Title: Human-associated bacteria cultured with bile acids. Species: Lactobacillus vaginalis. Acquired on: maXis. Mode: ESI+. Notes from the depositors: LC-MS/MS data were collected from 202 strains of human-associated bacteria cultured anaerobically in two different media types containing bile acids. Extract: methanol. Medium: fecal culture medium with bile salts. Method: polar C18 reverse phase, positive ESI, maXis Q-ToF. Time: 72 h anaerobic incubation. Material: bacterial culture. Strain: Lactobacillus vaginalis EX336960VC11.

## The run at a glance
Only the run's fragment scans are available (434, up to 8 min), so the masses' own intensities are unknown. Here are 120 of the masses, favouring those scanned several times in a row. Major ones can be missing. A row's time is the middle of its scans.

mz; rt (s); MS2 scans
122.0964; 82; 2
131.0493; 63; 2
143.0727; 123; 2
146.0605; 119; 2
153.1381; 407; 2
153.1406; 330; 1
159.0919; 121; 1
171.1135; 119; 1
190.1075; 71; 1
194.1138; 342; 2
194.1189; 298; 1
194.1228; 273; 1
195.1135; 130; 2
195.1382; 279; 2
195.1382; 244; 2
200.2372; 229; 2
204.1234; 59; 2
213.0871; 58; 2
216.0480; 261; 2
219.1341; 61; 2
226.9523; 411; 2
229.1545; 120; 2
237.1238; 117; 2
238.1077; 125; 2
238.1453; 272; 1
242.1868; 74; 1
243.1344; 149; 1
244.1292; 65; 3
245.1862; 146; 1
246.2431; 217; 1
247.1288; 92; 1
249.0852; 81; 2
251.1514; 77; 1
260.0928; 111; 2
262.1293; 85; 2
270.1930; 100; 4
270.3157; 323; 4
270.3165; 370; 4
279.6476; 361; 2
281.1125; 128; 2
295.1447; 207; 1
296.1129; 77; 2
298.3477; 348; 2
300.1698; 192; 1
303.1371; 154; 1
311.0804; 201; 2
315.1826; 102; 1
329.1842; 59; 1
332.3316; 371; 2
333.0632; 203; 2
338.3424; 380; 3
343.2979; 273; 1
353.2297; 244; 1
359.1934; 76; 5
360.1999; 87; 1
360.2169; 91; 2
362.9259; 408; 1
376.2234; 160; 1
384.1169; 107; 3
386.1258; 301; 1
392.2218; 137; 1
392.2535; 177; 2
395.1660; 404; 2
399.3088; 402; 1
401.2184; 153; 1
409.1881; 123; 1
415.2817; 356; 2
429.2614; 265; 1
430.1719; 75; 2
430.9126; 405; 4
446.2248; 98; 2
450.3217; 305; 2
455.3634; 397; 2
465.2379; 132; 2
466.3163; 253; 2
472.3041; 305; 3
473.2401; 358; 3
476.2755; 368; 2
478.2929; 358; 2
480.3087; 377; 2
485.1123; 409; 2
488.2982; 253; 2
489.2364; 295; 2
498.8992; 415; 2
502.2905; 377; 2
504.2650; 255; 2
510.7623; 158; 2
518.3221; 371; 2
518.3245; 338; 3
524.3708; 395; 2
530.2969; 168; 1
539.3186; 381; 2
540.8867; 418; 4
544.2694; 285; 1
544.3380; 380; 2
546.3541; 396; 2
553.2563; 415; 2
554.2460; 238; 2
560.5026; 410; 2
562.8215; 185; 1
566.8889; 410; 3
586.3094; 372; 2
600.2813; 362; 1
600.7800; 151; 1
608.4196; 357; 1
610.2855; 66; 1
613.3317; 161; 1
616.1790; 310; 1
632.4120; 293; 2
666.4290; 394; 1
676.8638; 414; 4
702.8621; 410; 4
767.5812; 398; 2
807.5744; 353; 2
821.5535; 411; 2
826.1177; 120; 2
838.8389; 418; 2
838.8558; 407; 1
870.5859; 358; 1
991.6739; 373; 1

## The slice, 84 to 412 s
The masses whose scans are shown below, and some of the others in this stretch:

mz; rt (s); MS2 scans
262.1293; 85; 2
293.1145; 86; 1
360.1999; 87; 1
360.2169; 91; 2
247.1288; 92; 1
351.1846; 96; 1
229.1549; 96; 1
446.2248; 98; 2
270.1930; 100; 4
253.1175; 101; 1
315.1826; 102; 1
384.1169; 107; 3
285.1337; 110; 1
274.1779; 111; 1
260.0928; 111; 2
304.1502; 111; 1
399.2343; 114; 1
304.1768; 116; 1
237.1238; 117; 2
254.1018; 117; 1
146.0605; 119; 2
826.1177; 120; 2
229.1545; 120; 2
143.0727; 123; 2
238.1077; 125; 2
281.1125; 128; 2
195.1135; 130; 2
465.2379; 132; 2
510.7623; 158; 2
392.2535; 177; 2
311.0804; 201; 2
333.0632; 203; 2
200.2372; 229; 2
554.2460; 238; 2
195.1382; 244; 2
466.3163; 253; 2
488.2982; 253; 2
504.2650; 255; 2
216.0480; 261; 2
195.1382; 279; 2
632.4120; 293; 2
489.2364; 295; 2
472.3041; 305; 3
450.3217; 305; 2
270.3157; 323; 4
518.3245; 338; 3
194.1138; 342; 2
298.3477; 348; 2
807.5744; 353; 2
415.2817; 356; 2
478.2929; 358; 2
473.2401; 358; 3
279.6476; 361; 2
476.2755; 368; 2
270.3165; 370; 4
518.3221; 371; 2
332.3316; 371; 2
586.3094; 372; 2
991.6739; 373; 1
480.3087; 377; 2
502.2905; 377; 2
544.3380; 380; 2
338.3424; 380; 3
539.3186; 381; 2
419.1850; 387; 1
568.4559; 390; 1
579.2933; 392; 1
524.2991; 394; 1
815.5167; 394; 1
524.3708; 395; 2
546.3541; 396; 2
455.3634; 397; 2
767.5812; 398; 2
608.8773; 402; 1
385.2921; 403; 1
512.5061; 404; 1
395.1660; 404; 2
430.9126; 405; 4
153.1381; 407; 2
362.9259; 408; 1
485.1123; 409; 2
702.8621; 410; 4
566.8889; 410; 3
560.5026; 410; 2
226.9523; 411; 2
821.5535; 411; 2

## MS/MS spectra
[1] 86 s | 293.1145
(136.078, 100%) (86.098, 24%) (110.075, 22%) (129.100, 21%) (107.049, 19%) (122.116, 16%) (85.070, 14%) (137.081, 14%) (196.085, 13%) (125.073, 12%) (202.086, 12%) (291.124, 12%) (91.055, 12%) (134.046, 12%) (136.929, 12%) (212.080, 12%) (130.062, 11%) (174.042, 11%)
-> Ion formula probably C14H17N2O5+. This scan alone may not settle the call. Much of the strong signal is not assigned to this ion.

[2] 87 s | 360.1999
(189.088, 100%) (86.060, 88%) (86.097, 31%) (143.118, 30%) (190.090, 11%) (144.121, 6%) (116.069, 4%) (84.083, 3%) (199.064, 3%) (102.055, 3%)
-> Ion formula probably C13H26N7O5+. This spectrum alone may not be enough to confirm it.
Fragment ions:
189.088: C7H13N2O4+ (loss of C6H13N5O)
143.118: C7H15N2O+
86.097: C5H12N+
86.060: C4H8NO+

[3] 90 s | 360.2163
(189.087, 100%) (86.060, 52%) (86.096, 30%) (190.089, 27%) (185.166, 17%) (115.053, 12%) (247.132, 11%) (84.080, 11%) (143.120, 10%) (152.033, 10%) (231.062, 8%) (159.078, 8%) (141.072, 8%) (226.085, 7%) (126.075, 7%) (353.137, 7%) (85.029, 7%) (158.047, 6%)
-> Ion formula probably C21H30NO4+. Much of the strong signal is not assigned to this ion.

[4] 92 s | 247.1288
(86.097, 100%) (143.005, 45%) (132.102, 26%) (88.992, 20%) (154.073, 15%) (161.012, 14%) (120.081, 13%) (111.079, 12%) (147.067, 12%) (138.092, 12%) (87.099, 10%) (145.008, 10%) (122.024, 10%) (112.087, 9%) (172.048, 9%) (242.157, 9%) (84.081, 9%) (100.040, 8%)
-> Ion formula probably C10H19N2O5+.
Fragment ions:
154.073: C7H10N2O2+•
138.092: C8H12NO+ (loss of C2H7NO4)
132.102: C6H14NO2+ (loss of C4H5NO3)
122.024: C6H4NO2+
120.081: C8H10N+
100.040: C4H6NO2+ (loss of C6H13NO3)
86.097: C5H12N+ (loss of C5H7NO5)
84.081: C5H10N+ (loss of C5H9NO5)
Chance of each structure for C10H18N2O5 [M+H]+:
Ile-Asp, CCC(C)C(N)C(=O)NC(CC(=O)O)C(=O)O (5%)
aspartylleucine, CC(C)CC(NC(=O)C(N)CC(=O)O)C(=O)O (4%)
beta-Aspartylleucine, CC(C)CC(NC(=O)CC(N)C(=O)O)C(=O)O (4%)
Asp-Ile, CCC(C)C(NC(=O)C(N)CC(=O)O)C(=O)O (3%)
Leu-Asp, CC(C)CC(N)C(=O)NC(CC(=O)O)C(=O)O (3%)
not listed (81%)

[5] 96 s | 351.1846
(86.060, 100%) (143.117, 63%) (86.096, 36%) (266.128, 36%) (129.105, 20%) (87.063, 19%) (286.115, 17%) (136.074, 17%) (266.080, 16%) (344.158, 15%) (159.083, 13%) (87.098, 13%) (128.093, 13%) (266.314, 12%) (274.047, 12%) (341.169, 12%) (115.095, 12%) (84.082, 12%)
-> Ion formula probably C19H28ClN2O2+. This scan alone may not settle the call.

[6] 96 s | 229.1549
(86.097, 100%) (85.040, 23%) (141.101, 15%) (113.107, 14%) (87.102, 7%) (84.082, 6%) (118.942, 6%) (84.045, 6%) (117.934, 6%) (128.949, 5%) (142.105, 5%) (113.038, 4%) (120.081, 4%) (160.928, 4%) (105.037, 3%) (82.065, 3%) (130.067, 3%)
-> Likely formula C11H20N2O3 ([M+H]+, ion C11H21N2O3+). Class: Carboxylic acids and derivatives. This scan alone may not settle the call.
Fragment ions:
120.081: C8H10N+
113.107: C6H13N2+ (loss of C5H8O3)
86.097: C5H12N+ (loss of C6H9NO3)
85.040: C3H5N2O+ (loss of C8H16O2)
84.082: C5H10N+ (loss of C6H11NO3)
84.045: C4H6NO+ (loss of C7H15NO2)

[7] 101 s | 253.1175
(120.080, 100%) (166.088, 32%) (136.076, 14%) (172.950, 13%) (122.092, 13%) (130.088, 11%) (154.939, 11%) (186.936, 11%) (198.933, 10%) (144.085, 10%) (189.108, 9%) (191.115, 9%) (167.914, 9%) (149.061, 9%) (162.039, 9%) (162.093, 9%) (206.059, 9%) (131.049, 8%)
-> The ion is C12H17N2O4+. This scan alone may not settle the call.

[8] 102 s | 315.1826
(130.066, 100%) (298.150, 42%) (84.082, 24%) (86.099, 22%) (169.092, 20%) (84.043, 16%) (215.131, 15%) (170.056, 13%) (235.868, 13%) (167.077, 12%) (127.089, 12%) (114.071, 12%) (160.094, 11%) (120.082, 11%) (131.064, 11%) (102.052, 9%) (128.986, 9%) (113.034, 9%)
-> Ion formula probably C17H23N4O2+. This scan alone may not settle the call. Much of the strong signal is not assigned to this ion.

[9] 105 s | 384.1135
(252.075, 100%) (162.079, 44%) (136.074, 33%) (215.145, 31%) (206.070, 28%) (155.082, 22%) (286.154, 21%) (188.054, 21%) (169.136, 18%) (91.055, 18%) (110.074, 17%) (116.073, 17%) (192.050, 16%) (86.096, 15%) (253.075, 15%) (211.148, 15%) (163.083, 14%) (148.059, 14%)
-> Tentatively S-N6-succinyladenosine, O=C(O)CC(Nc1ncnc2c1ncn2C1OC(CO)C(O)C1O)C(=O)O or a related isomer (C14H17N5O8, [M+H]+). This scan alone may not settle the call.
Fragment ions:
252.075: C11H12N2O5+•
192.050: C6H10NO6+ (loss of C8H8N4O2)
188.054: C5H8N4O4+•
162.079: C9H10N2O+•
155.082: C7H11N2O2+
136.074: C6H8N4+•
91.055: C7H7+
86.096: C5H12N+
Chance of each structure for C14H17N5O8 [M+H]+:
S-N6-succinyladenosine, O=C(O)CC(Nc1ncnc2c1ncn2C1OC(CO)C(O)C1O)C(=O)O (46%)
not listed (54%)

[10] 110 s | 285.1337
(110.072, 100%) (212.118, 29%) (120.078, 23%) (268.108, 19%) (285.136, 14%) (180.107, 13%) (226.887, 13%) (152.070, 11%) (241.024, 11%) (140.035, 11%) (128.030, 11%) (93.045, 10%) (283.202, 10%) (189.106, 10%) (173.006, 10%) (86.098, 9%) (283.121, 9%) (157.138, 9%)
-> Likely formula C15H16N4O2 ([M+H]+, ion C15H17N4O2+). This scan alone may not settle the call.
Fragment ions:
285.136: precursor
268.108: C15H14N3O2+ (loss of NH3)
212.118: C13H14N3+ (loss of C2H3NO2)
152.070: C6H8N4O+•
110.072: C5H8N3+ (loss of C10H9NO2)
93.045: C5H5N2+ (loss of C10H12N2O2)
Chance of each structure for C15H16N4O2 [M+H]+:
CYCLO(-HIS-PHE), O=C1NC(Cc2cnc[nH]2)C(=O)NC1Cc1ccccc1 (28%)
not listed (72%)

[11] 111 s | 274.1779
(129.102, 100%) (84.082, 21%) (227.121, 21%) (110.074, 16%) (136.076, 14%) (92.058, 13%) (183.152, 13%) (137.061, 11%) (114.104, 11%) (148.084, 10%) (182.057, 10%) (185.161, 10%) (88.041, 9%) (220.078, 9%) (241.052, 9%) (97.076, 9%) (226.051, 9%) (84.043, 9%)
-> Low-mass fragments fit 136.076 C8H10NO+, 97.076 C5H9N2+. Formula: undetermined. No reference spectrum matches.

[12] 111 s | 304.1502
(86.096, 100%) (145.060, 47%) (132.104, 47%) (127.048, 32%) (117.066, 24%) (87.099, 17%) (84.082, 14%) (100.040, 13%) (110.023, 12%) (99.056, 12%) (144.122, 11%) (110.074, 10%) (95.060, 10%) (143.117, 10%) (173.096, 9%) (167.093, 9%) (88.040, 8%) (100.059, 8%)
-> Ion formula probably C12H22N3O6+.
Fragment ions:
145.060: C5H9N2O3+ (loss of C7H13NO3)
143.117: C7H15N2O+ (loss of C5H7NO5)
117.066: C4H9N2O2+ (loss of C8H13NO4)
100.040: C4H6NO2+
99.056: C4H7N2O+
95.060: C5H7N2+
88.040: C3H6NO2+
86.096: C5H12N+
Chance of each structure for C12H21N3O6 [M+H]+:
Asp-Gly-Ile, CCC(C)C(NC(=O)CNC(=O)C(N)CC(=O)O)C(=O)O (16%)
Asp-Gly-Leu, CC(C)CC(NC(=O)CNC(=O)C(N)CC(=O)O)C(=O)O (13%)
Gly-Asp-Leu, CC(C)CC(NC(=O)C(CC(=O)O)NC(=O)CN)C(=O)O (11%)
Gly-Asp-Ile, CCC(C)C(NC(=O)C(CC(=O)O)NC(=O)CN)C(=O)O (7%)
not listed (53%)

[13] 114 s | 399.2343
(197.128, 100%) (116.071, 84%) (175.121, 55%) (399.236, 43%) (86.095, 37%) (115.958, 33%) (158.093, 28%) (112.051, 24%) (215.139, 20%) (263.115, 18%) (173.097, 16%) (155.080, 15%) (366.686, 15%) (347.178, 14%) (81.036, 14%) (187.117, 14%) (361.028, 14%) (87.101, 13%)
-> Tentatively Pyroglutamylisoleucylarginine, CCC(C)C(NC(=O)C1CCC(=O)N1)C(=O)NC(CCCN=C(N)N)C(=O)O or a related isomer (C17H30N6O5, [M+H]+). This scan alone may not settle the call.
Fragment ions:
399.236: precursor
263.115: C14H17NO4+•
215.139: C10H19N2O3+ (loss of C7H12N4O2)
197.128: C10H17N2O2+
173.097: C12H13O+
158.093: C6H12N3O2+
155.080: C5H9N5O+•
116.071: C5H10NO2+
112.051: C4H6N3O+
Chance of each structure for C17H30N6O5 [M+H]+:
Pyroglutamylisoleucylarginine, CCC(C)C(NC(=O)C1CCC(=O)N1)C(=O)NC(CCCN=C(N)N)C(=O)O (12%)
CC(C)CC(NC(=O)C1CCC(=O)N1)C(=O)NC(CCCN=C(N)N)C(=O)O (8%)
not listed (80%)

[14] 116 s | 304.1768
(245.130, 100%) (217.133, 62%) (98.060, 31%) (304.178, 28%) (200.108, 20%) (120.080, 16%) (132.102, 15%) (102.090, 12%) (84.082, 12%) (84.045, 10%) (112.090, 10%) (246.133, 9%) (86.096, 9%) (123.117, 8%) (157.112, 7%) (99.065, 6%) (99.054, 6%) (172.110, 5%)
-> The ion is C15H22N5O2+. Class: Carboxylic acids and derivatives.
Fragment ions:
304.178: precursor
217.133: C13H17N2O+ (loss of C2H5N3O)
200.108: C13H14NO+ (loss of C2H8N4O)
132.102: C6H14NO2+ (loss of C9H8N4)
123.117: C9H15+ (loss of C6H7N5O2)
98.060: C5H8NO+
86.096: C5H12N+
84.082: C5H10N+
84.045: C4H6NO+

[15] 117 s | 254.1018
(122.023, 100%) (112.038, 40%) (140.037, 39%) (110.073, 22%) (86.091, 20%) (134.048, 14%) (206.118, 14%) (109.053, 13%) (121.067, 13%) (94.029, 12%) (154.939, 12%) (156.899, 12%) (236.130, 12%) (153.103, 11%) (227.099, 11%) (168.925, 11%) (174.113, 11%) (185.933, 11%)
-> The ion is C12H16NO5+. This scan alone may not settle the call.

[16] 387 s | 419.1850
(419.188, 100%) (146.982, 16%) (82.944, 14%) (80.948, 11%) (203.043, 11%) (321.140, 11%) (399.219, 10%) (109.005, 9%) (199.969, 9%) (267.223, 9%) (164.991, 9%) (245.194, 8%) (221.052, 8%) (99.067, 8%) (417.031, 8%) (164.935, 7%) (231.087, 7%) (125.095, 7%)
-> Low-mass fragments fit 99.067 C3H7N4+. Formula: undetermined. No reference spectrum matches.

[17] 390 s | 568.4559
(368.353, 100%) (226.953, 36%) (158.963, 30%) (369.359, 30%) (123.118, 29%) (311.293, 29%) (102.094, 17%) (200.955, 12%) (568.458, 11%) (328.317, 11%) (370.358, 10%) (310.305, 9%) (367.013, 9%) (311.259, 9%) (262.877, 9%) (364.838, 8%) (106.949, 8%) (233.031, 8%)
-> Ion formula probably C33H62NO6+. This scan alone may not settle the call.

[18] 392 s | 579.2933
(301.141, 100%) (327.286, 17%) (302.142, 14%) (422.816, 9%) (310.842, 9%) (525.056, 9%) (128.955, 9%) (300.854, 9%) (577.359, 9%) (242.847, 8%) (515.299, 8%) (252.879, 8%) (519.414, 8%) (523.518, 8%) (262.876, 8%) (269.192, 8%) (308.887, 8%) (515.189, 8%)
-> Ion formula probably C32H44NaO8+.
Fragment ions:
301.141: C16H22NaO4+

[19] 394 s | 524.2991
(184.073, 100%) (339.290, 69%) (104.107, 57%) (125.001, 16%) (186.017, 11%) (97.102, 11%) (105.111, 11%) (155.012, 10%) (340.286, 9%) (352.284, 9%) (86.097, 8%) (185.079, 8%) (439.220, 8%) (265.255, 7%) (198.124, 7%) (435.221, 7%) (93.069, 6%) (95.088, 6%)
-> Likely formula C24H46NO9P ([M+H]+, ion C24H47NO9P+). Class: Glycerophospholipids.
Fragment ions:
352.284: C21H38NO3+ (loss of C3H9O6P)
340.286: C20H38NO3+ (loss of C4H9O6P)
339.290: C21H39O3+ (loss of C3H8NO6P)
186.017: C3H9NO6P+
184.073: C5H15NO4P+
155.012: C3H8O5P+
104.107: C5H14NO+
86.097: C5H12N+

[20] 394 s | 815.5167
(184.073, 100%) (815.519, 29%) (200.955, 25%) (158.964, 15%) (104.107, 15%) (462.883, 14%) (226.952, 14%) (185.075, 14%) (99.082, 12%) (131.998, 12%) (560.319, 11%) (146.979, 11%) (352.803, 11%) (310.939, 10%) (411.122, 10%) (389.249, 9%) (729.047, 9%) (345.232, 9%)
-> Ion formula probably C42H76N2O11P+.
Fragment ions:
815.519: precursor
560.319: C24H51NO11P+
389.249: C27H33O2+
184.073: C5H15NO4P+
104.107: C5H14NO+

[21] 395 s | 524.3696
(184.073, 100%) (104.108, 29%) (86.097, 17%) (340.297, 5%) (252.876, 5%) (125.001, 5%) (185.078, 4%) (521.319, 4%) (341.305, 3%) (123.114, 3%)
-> Level 3: LPC 18:0 | C26H54NO7P | [M+H]+. Branching and the place of the chain on the backbone are not determined.
Fragment ions:
184.073: C5H15NO4P+
125.001: C2H6O4P+
104.108: C5H14NO+
86.097: C5H12N+

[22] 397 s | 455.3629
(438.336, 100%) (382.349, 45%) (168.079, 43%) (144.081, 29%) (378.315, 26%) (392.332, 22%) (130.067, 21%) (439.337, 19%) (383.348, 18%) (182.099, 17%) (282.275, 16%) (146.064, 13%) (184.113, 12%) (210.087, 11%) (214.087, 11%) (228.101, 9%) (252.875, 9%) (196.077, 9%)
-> Ion formula probably C29H47N2O2+. This scan alone may not settle the call.
Fragment ions:
438.336: C29H44NO2+ (loss of NH3)
392.332: C28H42N+ (loss of CH5NO2)
382.349: C27H44N+ (loss of C2H3NO2)
378.315: C27H40N+ (loss of C2H7NO2)
214.087: C13H12NO2+
196.077: C13H10NO+
184.113: C13H14N+
144.081: C10H10N+

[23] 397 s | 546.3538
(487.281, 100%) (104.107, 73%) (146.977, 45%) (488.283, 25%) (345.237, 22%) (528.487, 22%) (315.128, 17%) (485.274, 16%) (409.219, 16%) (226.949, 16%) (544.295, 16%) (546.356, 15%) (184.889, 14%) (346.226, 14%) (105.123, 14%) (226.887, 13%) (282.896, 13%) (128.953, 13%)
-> Comes out with scan 21, and the two masses fit one molecule, C26H54NO7P, as [M+H]+ there and [M+Na]+ here. Probably LPC 18:0, C26H54NO7P, as [M+Na]+.

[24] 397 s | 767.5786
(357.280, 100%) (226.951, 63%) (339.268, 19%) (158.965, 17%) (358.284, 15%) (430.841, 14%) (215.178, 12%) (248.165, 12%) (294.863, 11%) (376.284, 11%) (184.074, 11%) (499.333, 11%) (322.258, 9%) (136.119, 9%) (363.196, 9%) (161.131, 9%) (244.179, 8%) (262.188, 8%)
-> The ion is C48H79O7+. This scan alone may not settle the call.

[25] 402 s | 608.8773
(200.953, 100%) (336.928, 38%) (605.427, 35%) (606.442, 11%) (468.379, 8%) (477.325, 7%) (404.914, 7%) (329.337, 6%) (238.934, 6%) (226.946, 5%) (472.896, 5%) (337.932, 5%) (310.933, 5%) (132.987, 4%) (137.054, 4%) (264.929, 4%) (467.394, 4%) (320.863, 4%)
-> Likely salt cluster ion: C7H9N2O18Na7K+. This scan alone may not settle the call.

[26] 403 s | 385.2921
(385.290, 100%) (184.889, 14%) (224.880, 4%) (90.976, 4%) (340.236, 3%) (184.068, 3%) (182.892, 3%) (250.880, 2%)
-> Reads as siloxane background ion. This scan alone may not settle the call.

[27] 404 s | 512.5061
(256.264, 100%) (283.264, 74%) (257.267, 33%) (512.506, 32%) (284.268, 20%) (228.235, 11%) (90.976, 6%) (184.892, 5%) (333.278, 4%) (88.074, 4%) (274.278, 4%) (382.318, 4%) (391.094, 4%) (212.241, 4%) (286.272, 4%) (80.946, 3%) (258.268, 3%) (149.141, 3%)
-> The ion is C32H66NO3+. This scan alone may not settle the call.
Fragment ions:
512.506: precursor
283.264: C18H35O2+
256.264: C16H34NO+

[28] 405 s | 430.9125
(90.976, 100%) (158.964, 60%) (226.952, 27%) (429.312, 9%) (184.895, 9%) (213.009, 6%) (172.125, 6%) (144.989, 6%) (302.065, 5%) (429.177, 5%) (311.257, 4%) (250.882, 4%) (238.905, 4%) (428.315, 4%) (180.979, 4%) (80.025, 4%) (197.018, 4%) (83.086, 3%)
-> Reads as salt cluster ion.

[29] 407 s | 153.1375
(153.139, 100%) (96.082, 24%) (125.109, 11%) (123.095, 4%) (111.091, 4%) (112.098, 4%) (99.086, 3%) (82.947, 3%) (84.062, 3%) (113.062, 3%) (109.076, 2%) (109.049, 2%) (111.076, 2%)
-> Losses from the precursor: C3H6 to 111.091. Low-mass fragments fit 111.091 C6H11N2+, 109.076 C6H9N2+. Formula: undetermined. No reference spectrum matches.

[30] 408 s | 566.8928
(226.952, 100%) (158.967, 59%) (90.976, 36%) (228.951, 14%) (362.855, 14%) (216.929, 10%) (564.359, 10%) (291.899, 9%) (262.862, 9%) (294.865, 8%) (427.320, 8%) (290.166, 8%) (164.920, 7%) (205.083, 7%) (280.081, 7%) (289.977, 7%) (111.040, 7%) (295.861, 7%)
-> Reads as salt cluster ion. This scan alone may not settle the call.

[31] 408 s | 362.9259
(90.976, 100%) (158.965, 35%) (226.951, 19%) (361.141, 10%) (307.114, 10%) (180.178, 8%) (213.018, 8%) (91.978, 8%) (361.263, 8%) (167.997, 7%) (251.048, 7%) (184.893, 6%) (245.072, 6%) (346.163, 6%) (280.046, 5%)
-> Reads as salt cluster ion.

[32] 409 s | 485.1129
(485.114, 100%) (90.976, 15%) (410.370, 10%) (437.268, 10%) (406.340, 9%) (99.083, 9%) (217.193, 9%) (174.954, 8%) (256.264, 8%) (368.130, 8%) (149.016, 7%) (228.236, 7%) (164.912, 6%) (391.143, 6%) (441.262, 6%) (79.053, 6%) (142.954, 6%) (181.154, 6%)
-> Ion formula probably C23H21F3N2NaO3S+. Another ion of the same compound would help confirm this.

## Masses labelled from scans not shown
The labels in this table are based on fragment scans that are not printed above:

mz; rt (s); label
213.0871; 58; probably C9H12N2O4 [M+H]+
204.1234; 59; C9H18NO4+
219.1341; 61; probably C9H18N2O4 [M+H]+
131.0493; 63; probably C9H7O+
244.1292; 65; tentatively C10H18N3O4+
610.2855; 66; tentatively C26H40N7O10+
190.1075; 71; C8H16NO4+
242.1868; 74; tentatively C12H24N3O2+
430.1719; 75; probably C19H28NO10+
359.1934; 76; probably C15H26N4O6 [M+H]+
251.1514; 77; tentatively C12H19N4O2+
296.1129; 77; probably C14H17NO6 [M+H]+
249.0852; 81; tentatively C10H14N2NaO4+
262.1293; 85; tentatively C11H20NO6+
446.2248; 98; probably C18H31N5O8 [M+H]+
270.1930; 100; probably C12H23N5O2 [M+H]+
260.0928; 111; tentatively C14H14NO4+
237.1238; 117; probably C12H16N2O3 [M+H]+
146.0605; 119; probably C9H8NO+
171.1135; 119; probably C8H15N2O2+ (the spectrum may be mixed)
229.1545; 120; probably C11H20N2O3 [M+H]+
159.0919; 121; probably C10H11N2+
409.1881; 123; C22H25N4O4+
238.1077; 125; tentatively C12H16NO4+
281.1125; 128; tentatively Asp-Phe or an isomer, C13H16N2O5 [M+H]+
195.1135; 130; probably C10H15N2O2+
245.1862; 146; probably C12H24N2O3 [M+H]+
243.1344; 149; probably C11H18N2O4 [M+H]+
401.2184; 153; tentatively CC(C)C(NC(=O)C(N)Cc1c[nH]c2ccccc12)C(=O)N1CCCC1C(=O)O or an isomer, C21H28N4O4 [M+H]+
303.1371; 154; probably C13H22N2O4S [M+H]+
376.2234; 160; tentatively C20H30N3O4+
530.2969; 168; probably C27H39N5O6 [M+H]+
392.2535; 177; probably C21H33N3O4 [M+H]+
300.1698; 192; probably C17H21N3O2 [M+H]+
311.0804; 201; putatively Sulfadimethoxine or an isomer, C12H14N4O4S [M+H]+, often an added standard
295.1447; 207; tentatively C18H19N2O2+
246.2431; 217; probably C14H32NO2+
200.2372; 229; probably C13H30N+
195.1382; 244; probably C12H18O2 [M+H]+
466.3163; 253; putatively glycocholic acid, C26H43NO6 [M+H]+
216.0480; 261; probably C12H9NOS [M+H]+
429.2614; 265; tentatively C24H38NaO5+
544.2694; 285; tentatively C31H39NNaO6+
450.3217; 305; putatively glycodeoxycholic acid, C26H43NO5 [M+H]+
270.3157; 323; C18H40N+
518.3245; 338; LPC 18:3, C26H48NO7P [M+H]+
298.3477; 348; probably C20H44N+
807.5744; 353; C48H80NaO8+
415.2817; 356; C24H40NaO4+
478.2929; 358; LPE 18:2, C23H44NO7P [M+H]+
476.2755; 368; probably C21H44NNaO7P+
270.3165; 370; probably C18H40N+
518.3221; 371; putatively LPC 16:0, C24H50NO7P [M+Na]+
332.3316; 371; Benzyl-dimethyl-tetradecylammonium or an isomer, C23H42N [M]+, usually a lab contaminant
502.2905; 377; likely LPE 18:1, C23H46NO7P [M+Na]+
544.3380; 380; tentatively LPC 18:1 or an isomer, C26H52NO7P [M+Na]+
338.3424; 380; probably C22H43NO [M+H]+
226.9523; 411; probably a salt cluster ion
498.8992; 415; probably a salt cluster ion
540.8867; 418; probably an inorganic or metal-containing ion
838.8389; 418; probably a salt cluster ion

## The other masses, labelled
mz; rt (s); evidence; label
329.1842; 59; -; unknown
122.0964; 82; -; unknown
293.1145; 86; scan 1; tentatively C14H17N2O5+ (the spectrum may be mixed)
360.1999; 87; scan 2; tentatively C13H26N7O5+
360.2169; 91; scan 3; tentatively C21H30NO4+ (the spectrum may be mixed)
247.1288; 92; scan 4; tentatively C10H19N2O5+
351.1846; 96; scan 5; tentatively C19H28ClN2O2+
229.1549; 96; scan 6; probably C11H20N2O3 [M+H]+
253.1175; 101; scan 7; probably C12H17N2O4+
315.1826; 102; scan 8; tentatively C17H23N4O2+ (the spectrum may be mixed)
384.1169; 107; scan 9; tentatively S-N6-succinyladenosine or an isomer, C14H17N5O8 [M+H]+
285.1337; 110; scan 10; probably C15H16N4O2 [M+H]+
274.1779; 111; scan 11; unknown
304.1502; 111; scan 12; tentatively C12H22N3O6+
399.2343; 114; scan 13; tentatively Pyroglutamylisoleucylarginine or an isomer, C17H30N6O5 [M+H]+
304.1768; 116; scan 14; C15H22N5O2+
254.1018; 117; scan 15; probably C12H16NO5+
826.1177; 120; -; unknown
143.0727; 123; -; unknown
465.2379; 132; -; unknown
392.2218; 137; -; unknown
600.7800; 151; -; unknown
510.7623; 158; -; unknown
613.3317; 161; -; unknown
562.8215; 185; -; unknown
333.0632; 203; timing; probably [M+Na]+ of the molecule that gives 311.0804 (putatively Sulfadimethoxine or an isomer), often an added standard
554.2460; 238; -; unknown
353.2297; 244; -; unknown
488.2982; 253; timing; probably [M+Na]+ of the molecule that gives 466.3163 (putatively glycocholic acid)
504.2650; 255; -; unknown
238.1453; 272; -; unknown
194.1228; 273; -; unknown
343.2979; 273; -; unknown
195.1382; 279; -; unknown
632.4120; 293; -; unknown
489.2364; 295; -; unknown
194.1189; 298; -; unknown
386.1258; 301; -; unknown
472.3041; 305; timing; probably [M+Na]+ of the molecule that gives 450.3217 (putatively glycodeoxycholic acid)
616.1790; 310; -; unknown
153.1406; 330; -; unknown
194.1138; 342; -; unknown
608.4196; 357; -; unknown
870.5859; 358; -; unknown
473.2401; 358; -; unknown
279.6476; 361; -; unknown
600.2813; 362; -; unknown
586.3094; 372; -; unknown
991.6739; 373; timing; probably [2M+H]+ of the molecule that gives 518.3221 (putatively LPC 16:0)
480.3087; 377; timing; probably [M+H]+ of the molecule that gives 502.2905 (likely LPE 18:1)
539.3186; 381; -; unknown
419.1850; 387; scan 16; unknown
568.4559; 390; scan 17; tentatively C33H62NO6+
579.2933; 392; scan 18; tentatively C32H44NaO8+
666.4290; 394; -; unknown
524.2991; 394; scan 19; probably C24H46NO9P [M+H]+
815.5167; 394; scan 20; tentatively C42H76N2O11P+
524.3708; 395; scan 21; LPC 18:0, C26H54NO7P [M+H]+
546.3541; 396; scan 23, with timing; probably [M+Na]+ of the molecule that gives 524.3708 (LPC 18:0)
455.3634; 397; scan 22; tentatively C29H47N2O2+
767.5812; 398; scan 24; probably C48H79O7+
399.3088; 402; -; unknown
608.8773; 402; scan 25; probably a salt cluster ion
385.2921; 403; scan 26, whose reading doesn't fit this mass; unknown
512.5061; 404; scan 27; probably C32H66NO3+
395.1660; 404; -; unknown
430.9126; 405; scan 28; probably a salt cluster ion
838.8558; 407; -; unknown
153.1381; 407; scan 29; unknown
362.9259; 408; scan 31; probably a salt cluster ion
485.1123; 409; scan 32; tentatively C23H21F3N2NaO3S+
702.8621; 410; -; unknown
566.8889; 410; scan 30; probably a salt cluster ion
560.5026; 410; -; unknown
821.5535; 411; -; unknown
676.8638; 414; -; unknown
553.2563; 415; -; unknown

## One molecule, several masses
- At 201 s, 2 masses probably come from one molecule, putatively Sulfadimethoxine or an isomer (C12H14N4O4S), often an added standard: 311.0804 [M+H]+ and 333.0632 [M+Na]+.
- At 253 s, 2 masses probably come from one molecule, putatively glycocholic acid (C26H43NO6): 466.3163 [M+H]+ and 488.2982 [M+Na]+.
- At 305 s, 2 masses probably come from one molecule, putatively glycodeoxycholic acid (C26H43NO5): 450.3217 [M+H]+ and 472.3041 [M+Na]+.
- At 371 s, 2 masses probably come from one molecule, putatively LPC 16:0 (C24H50NO7P): 518.3221 [M+Na]+ and 991.6739 [2M+H]+.
- At 377 s, 2 masses probably come from one molecule, likely LPE 18:1 (C23H46NO7P): 502.2905 [M+Na]+ and 480.3087 [M+H]+.
- At 395 s, 2 masses probably come from one molecule, LPC 18:0 (C26H54NO7P): 524.3708 [M+H]+ and 546.3541 [M+Na]+.